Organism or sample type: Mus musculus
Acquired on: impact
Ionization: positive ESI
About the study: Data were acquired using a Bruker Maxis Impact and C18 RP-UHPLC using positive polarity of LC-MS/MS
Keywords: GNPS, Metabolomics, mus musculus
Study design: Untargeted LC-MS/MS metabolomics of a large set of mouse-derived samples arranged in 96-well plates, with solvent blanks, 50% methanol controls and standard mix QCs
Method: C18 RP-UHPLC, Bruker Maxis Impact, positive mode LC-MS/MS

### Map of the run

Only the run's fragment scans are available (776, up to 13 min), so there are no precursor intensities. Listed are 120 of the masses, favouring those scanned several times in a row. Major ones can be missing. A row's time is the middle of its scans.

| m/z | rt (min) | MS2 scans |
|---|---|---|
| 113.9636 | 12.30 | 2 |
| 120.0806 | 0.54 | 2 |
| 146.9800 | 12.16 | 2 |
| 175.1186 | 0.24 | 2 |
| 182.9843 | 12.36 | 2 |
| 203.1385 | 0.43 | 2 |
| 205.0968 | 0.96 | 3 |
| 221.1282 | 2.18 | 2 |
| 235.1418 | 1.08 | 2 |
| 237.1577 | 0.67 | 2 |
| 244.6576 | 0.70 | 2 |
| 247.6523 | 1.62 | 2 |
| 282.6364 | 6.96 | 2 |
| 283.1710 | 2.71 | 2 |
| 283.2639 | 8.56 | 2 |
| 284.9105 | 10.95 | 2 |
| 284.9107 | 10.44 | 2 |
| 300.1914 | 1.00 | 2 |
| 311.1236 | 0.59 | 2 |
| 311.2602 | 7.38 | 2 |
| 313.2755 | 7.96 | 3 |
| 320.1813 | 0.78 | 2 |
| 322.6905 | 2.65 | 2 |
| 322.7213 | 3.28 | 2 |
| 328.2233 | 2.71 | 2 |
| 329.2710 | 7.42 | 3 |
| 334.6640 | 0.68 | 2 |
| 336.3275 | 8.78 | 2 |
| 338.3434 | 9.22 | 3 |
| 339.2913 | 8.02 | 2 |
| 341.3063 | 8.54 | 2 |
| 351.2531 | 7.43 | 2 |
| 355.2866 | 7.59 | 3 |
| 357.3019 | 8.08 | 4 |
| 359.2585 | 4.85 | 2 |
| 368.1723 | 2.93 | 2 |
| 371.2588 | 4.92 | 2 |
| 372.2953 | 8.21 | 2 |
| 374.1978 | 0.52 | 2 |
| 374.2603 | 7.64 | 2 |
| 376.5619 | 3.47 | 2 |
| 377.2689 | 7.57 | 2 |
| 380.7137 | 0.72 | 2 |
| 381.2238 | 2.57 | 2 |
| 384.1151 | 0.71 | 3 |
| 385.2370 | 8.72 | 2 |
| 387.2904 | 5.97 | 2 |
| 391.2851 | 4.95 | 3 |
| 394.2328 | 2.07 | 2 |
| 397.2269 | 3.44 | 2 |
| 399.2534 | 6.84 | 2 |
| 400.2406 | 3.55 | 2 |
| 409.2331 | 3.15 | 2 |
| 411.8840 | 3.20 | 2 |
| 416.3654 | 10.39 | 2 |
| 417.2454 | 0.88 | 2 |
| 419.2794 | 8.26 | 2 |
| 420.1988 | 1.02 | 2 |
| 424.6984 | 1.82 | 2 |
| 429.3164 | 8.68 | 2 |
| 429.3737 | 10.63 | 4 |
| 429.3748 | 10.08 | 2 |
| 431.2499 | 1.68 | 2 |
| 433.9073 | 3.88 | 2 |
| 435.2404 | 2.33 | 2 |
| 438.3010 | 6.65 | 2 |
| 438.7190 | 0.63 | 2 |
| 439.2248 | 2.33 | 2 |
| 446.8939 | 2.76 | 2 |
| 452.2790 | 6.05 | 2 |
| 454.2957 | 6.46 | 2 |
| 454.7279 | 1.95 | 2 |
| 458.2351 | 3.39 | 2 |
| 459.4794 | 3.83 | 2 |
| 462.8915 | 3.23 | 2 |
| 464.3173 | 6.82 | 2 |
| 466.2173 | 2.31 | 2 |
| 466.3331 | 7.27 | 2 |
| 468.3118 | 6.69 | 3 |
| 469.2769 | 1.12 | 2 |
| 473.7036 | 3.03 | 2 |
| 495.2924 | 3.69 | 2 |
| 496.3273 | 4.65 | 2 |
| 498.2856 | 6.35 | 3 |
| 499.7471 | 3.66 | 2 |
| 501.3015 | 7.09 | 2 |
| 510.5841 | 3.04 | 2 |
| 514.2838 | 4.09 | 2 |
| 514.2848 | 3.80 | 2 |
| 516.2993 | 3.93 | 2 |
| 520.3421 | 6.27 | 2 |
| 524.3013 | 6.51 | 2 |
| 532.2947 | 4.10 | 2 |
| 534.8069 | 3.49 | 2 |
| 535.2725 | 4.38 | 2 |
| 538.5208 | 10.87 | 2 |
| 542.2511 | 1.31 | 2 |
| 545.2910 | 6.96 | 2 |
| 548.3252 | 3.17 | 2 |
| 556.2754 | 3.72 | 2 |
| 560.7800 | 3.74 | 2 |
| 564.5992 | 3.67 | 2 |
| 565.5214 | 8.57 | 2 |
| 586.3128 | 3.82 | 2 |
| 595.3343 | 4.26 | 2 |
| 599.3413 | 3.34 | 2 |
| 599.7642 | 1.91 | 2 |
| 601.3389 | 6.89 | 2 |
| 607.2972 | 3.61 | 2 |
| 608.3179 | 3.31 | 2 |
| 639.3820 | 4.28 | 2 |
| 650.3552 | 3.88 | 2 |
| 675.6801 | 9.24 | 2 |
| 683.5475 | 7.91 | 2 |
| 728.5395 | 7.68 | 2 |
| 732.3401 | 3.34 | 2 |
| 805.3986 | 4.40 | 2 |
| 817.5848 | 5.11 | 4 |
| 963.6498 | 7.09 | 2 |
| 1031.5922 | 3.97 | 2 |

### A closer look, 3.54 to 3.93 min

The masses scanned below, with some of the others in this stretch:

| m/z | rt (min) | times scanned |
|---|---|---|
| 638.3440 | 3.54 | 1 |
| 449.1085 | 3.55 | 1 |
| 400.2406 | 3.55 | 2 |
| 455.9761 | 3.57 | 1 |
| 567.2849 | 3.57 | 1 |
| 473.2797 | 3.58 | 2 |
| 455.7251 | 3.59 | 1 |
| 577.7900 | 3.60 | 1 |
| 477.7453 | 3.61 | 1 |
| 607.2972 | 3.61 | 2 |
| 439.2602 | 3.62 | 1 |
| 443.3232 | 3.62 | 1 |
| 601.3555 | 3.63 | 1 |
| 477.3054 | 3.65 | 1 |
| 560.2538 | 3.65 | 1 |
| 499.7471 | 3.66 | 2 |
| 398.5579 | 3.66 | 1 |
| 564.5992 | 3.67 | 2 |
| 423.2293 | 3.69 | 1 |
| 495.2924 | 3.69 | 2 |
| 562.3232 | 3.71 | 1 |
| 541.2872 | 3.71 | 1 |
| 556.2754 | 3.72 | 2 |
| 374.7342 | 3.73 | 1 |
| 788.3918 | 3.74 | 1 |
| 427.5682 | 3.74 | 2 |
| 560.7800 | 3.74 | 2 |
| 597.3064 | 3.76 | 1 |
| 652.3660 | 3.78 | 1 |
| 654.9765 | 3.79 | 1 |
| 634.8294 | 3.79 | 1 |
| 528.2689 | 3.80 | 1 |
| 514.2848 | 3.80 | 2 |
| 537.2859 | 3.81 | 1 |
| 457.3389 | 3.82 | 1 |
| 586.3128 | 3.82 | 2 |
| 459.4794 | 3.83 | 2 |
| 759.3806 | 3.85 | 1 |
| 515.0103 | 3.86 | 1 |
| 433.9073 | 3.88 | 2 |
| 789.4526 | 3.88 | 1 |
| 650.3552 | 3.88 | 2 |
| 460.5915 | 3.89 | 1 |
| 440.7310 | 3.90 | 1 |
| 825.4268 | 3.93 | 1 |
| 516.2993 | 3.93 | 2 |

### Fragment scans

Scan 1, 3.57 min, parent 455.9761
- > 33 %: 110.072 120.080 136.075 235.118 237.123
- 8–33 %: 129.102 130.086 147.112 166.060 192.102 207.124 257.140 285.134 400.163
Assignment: No formula scored well. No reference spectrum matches.

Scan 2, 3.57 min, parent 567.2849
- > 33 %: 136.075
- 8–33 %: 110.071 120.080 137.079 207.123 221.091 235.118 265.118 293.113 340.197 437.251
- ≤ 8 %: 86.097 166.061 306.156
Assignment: Ion formula probably C28H40N4NaO7+. This ion alone may not settle the call.
Assigned peaks:
  86.097 C5H12N+
  136.075 C8H10NO+

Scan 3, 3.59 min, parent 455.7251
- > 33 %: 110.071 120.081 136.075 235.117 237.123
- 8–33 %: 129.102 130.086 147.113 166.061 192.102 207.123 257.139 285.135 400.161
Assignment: No formula scored well. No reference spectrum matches.

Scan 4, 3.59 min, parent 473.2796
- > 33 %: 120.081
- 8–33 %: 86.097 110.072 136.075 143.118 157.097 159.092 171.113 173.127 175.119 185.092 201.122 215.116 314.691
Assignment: Likely formula C22H40N4O5S ([M+H]+, ion C22H41N4O5S+). A better scan would help confirm this.
Assigned peaks:
  86.097 C5H12N+
  110.072 C5H8N3+
  143.118 C7H15N2O+
  157.097 C7H13N2O2+
  159.092 C10H11N2+
  171.113 C8H15N2O2+
  173.127 C8H17N2O2+
  175.119 C6H15N4O2+
  185.092 C8H13N2O3+
  201.122 C9H17N2O3+

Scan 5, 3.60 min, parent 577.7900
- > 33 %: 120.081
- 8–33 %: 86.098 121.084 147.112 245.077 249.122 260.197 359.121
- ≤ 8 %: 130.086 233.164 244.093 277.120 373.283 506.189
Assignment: Low-mass fragments fit 86.098 C5H12N+. No formula scored well. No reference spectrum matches.

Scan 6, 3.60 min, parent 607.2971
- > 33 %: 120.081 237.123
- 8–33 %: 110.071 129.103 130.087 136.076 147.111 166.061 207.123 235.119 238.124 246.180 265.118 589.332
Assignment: No formula scored well. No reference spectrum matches.

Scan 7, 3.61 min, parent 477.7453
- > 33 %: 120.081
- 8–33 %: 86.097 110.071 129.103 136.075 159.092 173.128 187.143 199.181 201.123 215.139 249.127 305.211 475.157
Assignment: Low-mass fragments fit 86.097 C5H12N+. Possible markers: 86.097 (leucine or isoleucine immonium). No formula scored well. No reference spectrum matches.

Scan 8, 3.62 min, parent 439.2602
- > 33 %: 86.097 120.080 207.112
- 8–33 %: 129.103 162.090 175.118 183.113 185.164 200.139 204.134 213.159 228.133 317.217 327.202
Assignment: Low-mass fragments fit 86.097 C5H12N+. Possible markers: 86.097 (leucine or isoleucine immonium). No formula scored well. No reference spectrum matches.

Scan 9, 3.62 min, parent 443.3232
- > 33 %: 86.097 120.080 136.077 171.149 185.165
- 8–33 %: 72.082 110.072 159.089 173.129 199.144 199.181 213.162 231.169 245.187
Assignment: Ion formula probably C22H43N4O5+.
Assigned peaks:
  72.082 C4H10N+
  86.097 C5H12N+
  110.072 C5H8N3+
  136.077 C8H10NO+
  171.149 C9H19N2O+
  173.129 C8H17N2O2+
  185.165 C10H21N2O+
  199.144 C10H19N2O2+
  199.181 C11H23N2O+
  231.169 C11H23N2O3+
  245.187 C12H25N2O3+

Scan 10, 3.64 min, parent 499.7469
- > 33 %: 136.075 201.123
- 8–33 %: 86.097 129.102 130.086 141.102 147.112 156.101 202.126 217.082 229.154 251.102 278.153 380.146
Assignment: Low-mass fragments fit 86.097 C5H12N+. Possible markers: 86.097 (leucine or isoleucine immonium). No formula scored well. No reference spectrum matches.

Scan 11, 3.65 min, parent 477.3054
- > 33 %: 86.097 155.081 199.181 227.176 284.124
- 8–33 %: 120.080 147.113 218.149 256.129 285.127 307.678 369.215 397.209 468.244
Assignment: Low-mass fragments fit 86.097 C5H12N+. Possible markers: 86.097 (leucine or isoleucine immonium). No formula scored well. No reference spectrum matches.

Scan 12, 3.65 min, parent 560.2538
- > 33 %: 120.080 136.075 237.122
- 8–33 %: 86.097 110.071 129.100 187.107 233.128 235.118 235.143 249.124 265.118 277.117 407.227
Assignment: Likely formula C25H39N5O6S ([M+Na]+, ion C25H39N5NaO6S+). This ion alone may not settle the call.
Assigned peaks:
  86.097 C5H12N+
  110.071 C5H8N3+

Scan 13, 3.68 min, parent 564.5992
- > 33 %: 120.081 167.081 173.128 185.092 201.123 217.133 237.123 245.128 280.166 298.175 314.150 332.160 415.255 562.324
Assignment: No formula scored well. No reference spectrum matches.

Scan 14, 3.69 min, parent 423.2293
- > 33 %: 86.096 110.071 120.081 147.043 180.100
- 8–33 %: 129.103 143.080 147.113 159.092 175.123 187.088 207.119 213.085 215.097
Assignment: Ion formula probably C20H31N4O6+. The call may need more than this one scan.
Candidates for C20H30N4O6 [M+H]+, with the chance of each:
  0.42 Lys-Phe-Glu, NCCCCC(N)C(=O)NC(Cc1ccccc1)C(=O)NC(CCC(=O)O)C(=O)O
  0.58 not listed
Assigned peaks:
  86.096 C5H12N+
  110.071 C5H8N3+
  143.080 C6H11N2O2+
  147.043 C9H7O2+
  147.113 C6H15N2O2+
  159.092 C10H11N2+
  175.123 C11H15N2+
  187.088 C11H11N2O+
  207.119 C16H15+
  215.097 C4H15N4O6+

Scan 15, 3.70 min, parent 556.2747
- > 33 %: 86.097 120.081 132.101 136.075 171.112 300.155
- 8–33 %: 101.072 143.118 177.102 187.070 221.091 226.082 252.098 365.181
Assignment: Low-mass fragments fit 101.072 C4H9N2O+, 86.097 C5H12N+. Possible markers: 86.097 (leucine or isoleucine immonium). Ranked ion formulas (unconfirmed): C22H42N3O13+, score 0.09. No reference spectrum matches.

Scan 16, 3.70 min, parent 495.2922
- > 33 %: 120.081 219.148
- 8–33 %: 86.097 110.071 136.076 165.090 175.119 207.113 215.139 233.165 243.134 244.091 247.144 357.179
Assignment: Low-mass fragments fit 86.097 C5H12N+. Possible markers: 86.097 (leucine or isoleucine immonium). No formula scored well. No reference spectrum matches.

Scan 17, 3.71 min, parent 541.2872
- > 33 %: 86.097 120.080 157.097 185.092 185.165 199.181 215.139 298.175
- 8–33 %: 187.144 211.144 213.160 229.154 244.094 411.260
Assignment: Low-mass fragments fit 86.097 C5H12N+. Possible markers: 86.097 (leucine or isoleucine immonium). No formula scored well. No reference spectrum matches.

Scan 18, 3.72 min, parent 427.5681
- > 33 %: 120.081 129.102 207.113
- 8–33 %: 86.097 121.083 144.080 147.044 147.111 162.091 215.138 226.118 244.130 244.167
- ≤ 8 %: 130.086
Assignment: Low-mass fragments fit 147.111 C6H15N2O2+, 86.097 C5H12N+. No formula scored well. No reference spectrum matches.

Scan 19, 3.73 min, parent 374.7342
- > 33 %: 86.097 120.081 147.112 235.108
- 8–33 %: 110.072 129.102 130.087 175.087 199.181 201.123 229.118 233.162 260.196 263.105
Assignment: Low-mass fragments fit 86.097 C5H12N+. Possible markers: 86.097 (leucine or isoleucine immonium). No formula scored well. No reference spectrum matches.

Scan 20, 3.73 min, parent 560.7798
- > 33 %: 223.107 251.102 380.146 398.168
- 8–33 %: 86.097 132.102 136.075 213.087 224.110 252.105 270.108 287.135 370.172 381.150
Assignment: Low-mass fragments fit 86.097 C5H12N+. No formula scored well. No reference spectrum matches.

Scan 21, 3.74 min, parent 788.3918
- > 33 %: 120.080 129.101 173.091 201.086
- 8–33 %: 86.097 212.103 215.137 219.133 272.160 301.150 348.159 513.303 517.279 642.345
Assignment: Low-mass fragments fit 86.097 C5H12N+. Possible markers: 86.097 (leucine or isoleucine immonium). No formula scored well. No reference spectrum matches.

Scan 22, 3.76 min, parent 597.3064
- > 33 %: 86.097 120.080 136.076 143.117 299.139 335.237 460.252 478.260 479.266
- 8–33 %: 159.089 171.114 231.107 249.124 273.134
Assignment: Low-mass fragments fit 86.097 C5H12N+. Possible markers: 86.097 (leucine or isoleucine immonium). No formula scored well. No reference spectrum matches.

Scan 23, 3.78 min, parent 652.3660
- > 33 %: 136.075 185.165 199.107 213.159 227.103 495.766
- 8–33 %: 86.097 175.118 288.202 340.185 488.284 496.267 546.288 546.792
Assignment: Low-mass fragments fit 86.097 C5H12N+. Possible markers: 86.097 (leucine or isoleucine immonium). No formula scored well. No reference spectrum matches.

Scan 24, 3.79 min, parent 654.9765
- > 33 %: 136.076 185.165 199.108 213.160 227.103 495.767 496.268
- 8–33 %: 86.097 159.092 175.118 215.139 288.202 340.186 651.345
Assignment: Low-mass fragments fit 86.097 C5H12N+. Possible markers: 86.097 (leucine or isoleucine immonium). No formula scored well. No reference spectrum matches.

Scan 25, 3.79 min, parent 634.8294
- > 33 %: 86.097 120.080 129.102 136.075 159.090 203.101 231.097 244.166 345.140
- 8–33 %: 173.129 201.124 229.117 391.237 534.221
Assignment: Low-mass fragments fit 86.097 C5H12N+. Possible markers: 86.097 (leucine or isoleucine immonium). No formula scored well. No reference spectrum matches.

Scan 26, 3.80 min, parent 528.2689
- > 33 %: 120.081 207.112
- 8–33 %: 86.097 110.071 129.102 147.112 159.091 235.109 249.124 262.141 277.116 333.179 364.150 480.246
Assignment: Low-mass fragments fit 86.097 C5H12N+. Possible markers: 86.097 (leucine or isoleucine immonium). No formula scored well. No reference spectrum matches.

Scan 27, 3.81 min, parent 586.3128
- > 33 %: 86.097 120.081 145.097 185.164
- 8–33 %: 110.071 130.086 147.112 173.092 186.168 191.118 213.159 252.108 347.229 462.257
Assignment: Low-mass fragments fit 86.097 C5H12N+. Possible markers: 86.097 (leucine or isoleucine immonium). No formula scored well. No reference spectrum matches.

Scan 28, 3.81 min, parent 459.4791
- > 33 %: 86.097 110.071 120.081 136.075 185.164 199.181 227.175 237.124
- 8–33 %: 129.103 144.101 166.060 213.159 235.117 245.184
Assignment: Low-mass fragments fit 86.097 C5H12N+. Possible markers: 86.097 (leucine or isoleucine immonium). No formula scored well. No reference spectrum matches.

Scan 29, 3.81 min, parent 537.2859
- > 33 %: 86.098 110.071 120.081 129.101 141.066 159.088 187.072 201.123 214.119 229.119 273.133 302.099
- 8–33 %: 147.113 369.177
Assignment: Low-mass fragments fit 86.098 C5H12N+. Possible markers: 86.098 (leucine or isoleucine immonium). No formula scored well. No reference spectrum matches.

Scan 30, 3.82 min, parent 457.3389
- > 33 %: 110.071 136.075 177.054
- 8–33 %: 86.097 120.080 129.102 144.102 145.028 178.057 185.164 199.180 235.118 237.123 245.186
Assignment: Likely formula C23H44N4O5 ([M+H]+, ion C23H45N4O5+). A better scan would help confirm this.
Assigned peaks:
  86.097 C5H12N+
  110.071 C5H8N3+
  136.075 C8H10NO+
  144.102 C7H14NO2+
  145.028 C9H5O2+
  177.054 C10H9O3+
  185.164 C10H21N2O+
  199.180 C11H23N2O+
  235.118 C11H15N4O2+
  237.123 C12H17N2O3+
  245.186 C12H25N2O3+

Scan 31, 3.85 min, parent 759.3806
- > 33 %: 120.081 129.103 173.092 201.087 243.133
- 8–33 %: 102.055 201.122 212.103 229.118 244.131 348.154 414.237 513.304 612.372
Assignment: Low-mass fragments fit 102.055 C4H8NO2+. No formula scored well. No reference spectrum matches.

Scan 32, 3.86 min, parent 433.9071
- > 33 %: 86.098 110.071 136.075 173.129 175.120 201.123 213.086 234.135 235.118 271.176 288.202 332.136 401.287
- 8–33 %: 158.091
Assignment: Low-mass fragments fit 86.098 C5H12N+. Possible markers: 86.098 (leucine or isoleucine immonium). No formula scored well. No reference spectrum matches.

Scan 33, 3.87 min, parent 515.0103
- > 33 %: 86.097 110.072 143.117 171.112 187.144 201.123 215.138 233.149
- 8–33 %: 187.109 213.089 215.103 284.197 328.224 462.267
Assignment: Low-mass fragments fit 86.097 C5H12N+. Possible markers: 86.097 (leucine or isoleucine immonium). No formula scored well. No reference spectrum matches.

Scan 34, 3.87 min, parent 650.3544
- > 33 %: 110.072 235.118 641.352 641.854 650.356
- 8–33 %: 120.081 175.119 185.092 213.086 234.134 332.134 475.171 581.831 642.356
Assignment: Ion formula probably C35H48N5O7+. This ion alone may not settle the call.
Assigned peaks:
  110.072 C5H8N3+
  175.119 C6H15N4O2+
  185.092 C8H13N2O3+
  332.134 C15H18N5O4+
  475.171 C28H27O7+
  650.356 C35H48N5O7+ (precursor)

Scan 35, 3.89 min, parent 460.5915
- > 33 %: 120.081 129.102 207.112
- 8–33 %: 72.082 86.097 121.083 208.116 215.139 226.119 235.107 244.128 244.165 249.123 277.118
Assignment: Low-mass fragments fit 86.097 C5H12N+, 72.082 C4H10N+. Possible markers: 86.097 (leucine or isoleucine immonium). No formula scored well. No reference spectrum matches.

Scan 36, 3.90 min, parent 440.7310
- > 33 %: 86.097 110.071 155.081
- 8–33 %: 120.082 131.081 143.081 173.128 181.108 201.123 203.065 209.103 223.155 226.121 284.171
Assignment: Low-mass fragments fit 86.097 C5H12N+. Possible markers: 86.097 (leucine or isoleucine immonium). No formula scored well. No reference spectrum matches.

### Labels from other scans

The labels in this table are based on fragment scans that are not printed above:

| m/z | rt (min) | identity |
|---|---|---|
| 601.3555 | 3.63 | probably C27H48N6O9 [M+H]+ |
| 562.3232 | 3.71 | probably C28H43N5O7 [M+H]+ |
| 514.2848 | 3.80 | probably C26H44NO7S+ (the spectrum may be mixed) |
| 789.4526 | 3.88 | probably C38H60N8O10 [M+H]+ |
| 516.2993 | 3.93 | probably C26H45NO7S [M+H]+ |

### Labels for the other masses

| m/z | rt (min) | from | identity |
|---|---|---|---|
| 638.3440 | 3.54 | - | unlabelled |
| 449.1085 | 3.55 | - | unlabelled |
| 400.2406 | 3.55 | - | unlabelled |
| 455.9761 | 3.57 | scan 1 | unlabelled |
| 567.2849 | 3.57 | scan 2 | tentatively C28H40N4NaO7+ |
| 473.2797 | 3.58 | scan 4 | probably C22H40N4O5S [M+H]+ |
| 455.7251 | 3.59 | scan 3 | unlabelled |
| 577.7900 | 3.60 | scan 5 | unlabelled |
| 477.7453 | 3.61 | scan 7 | unlabelled |
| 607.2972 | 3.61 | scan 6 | unlabelled |
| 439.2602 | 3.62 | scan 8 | unlabelled |
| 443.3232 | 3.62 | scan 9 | tentatively C22H43N4O5+ |
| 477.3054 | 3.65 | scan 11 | unlabelled |
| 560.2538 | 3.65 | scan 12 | probably C25H39N5O6S [M+Na]+ |
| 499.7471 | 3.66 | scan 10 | unlabelled |
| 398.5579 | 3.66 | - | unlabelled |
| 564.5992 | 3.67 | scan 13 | unlabelled |
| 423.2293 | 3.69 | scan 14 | tentatively C20H31N4O6+ |
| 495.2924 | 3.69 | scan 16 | unlabelled |
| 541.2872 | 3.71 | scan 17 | unlabelled |
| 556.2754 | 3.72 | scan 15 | unlabelled |
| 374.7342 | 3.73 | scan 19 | unlabelled |
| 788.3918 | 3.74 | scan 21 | unlabelled |
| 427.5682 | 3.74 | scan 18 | unlabelled |
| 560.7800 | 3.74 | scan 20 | unlabelled |
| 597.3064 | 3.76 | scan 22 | unlabelled |
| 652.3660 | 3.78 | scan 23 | unlabelled |
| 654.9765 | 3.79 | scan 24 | unlabelled |
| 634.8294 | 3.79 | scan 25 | unlabelled |
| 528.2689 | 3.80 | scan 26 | unlabelled |
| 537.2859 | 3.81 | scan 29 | unlabelled |
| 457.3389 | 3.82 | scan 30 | probably C23H44N4O5 [M+H]+ |
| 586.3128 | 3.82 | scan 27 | unlabelled |
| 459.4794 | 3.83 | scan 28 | unlabelled |
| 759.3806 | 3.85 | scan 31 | unlabelled |
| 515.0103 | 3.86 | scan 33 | unlabelled |
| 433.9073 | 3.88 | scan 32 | unlabelled |
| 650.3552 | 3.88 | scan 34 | tentatively C35H48N5O7+ |
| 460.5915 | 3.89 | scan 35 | unlabelled |
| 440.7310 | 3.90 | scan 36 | unlabelled |
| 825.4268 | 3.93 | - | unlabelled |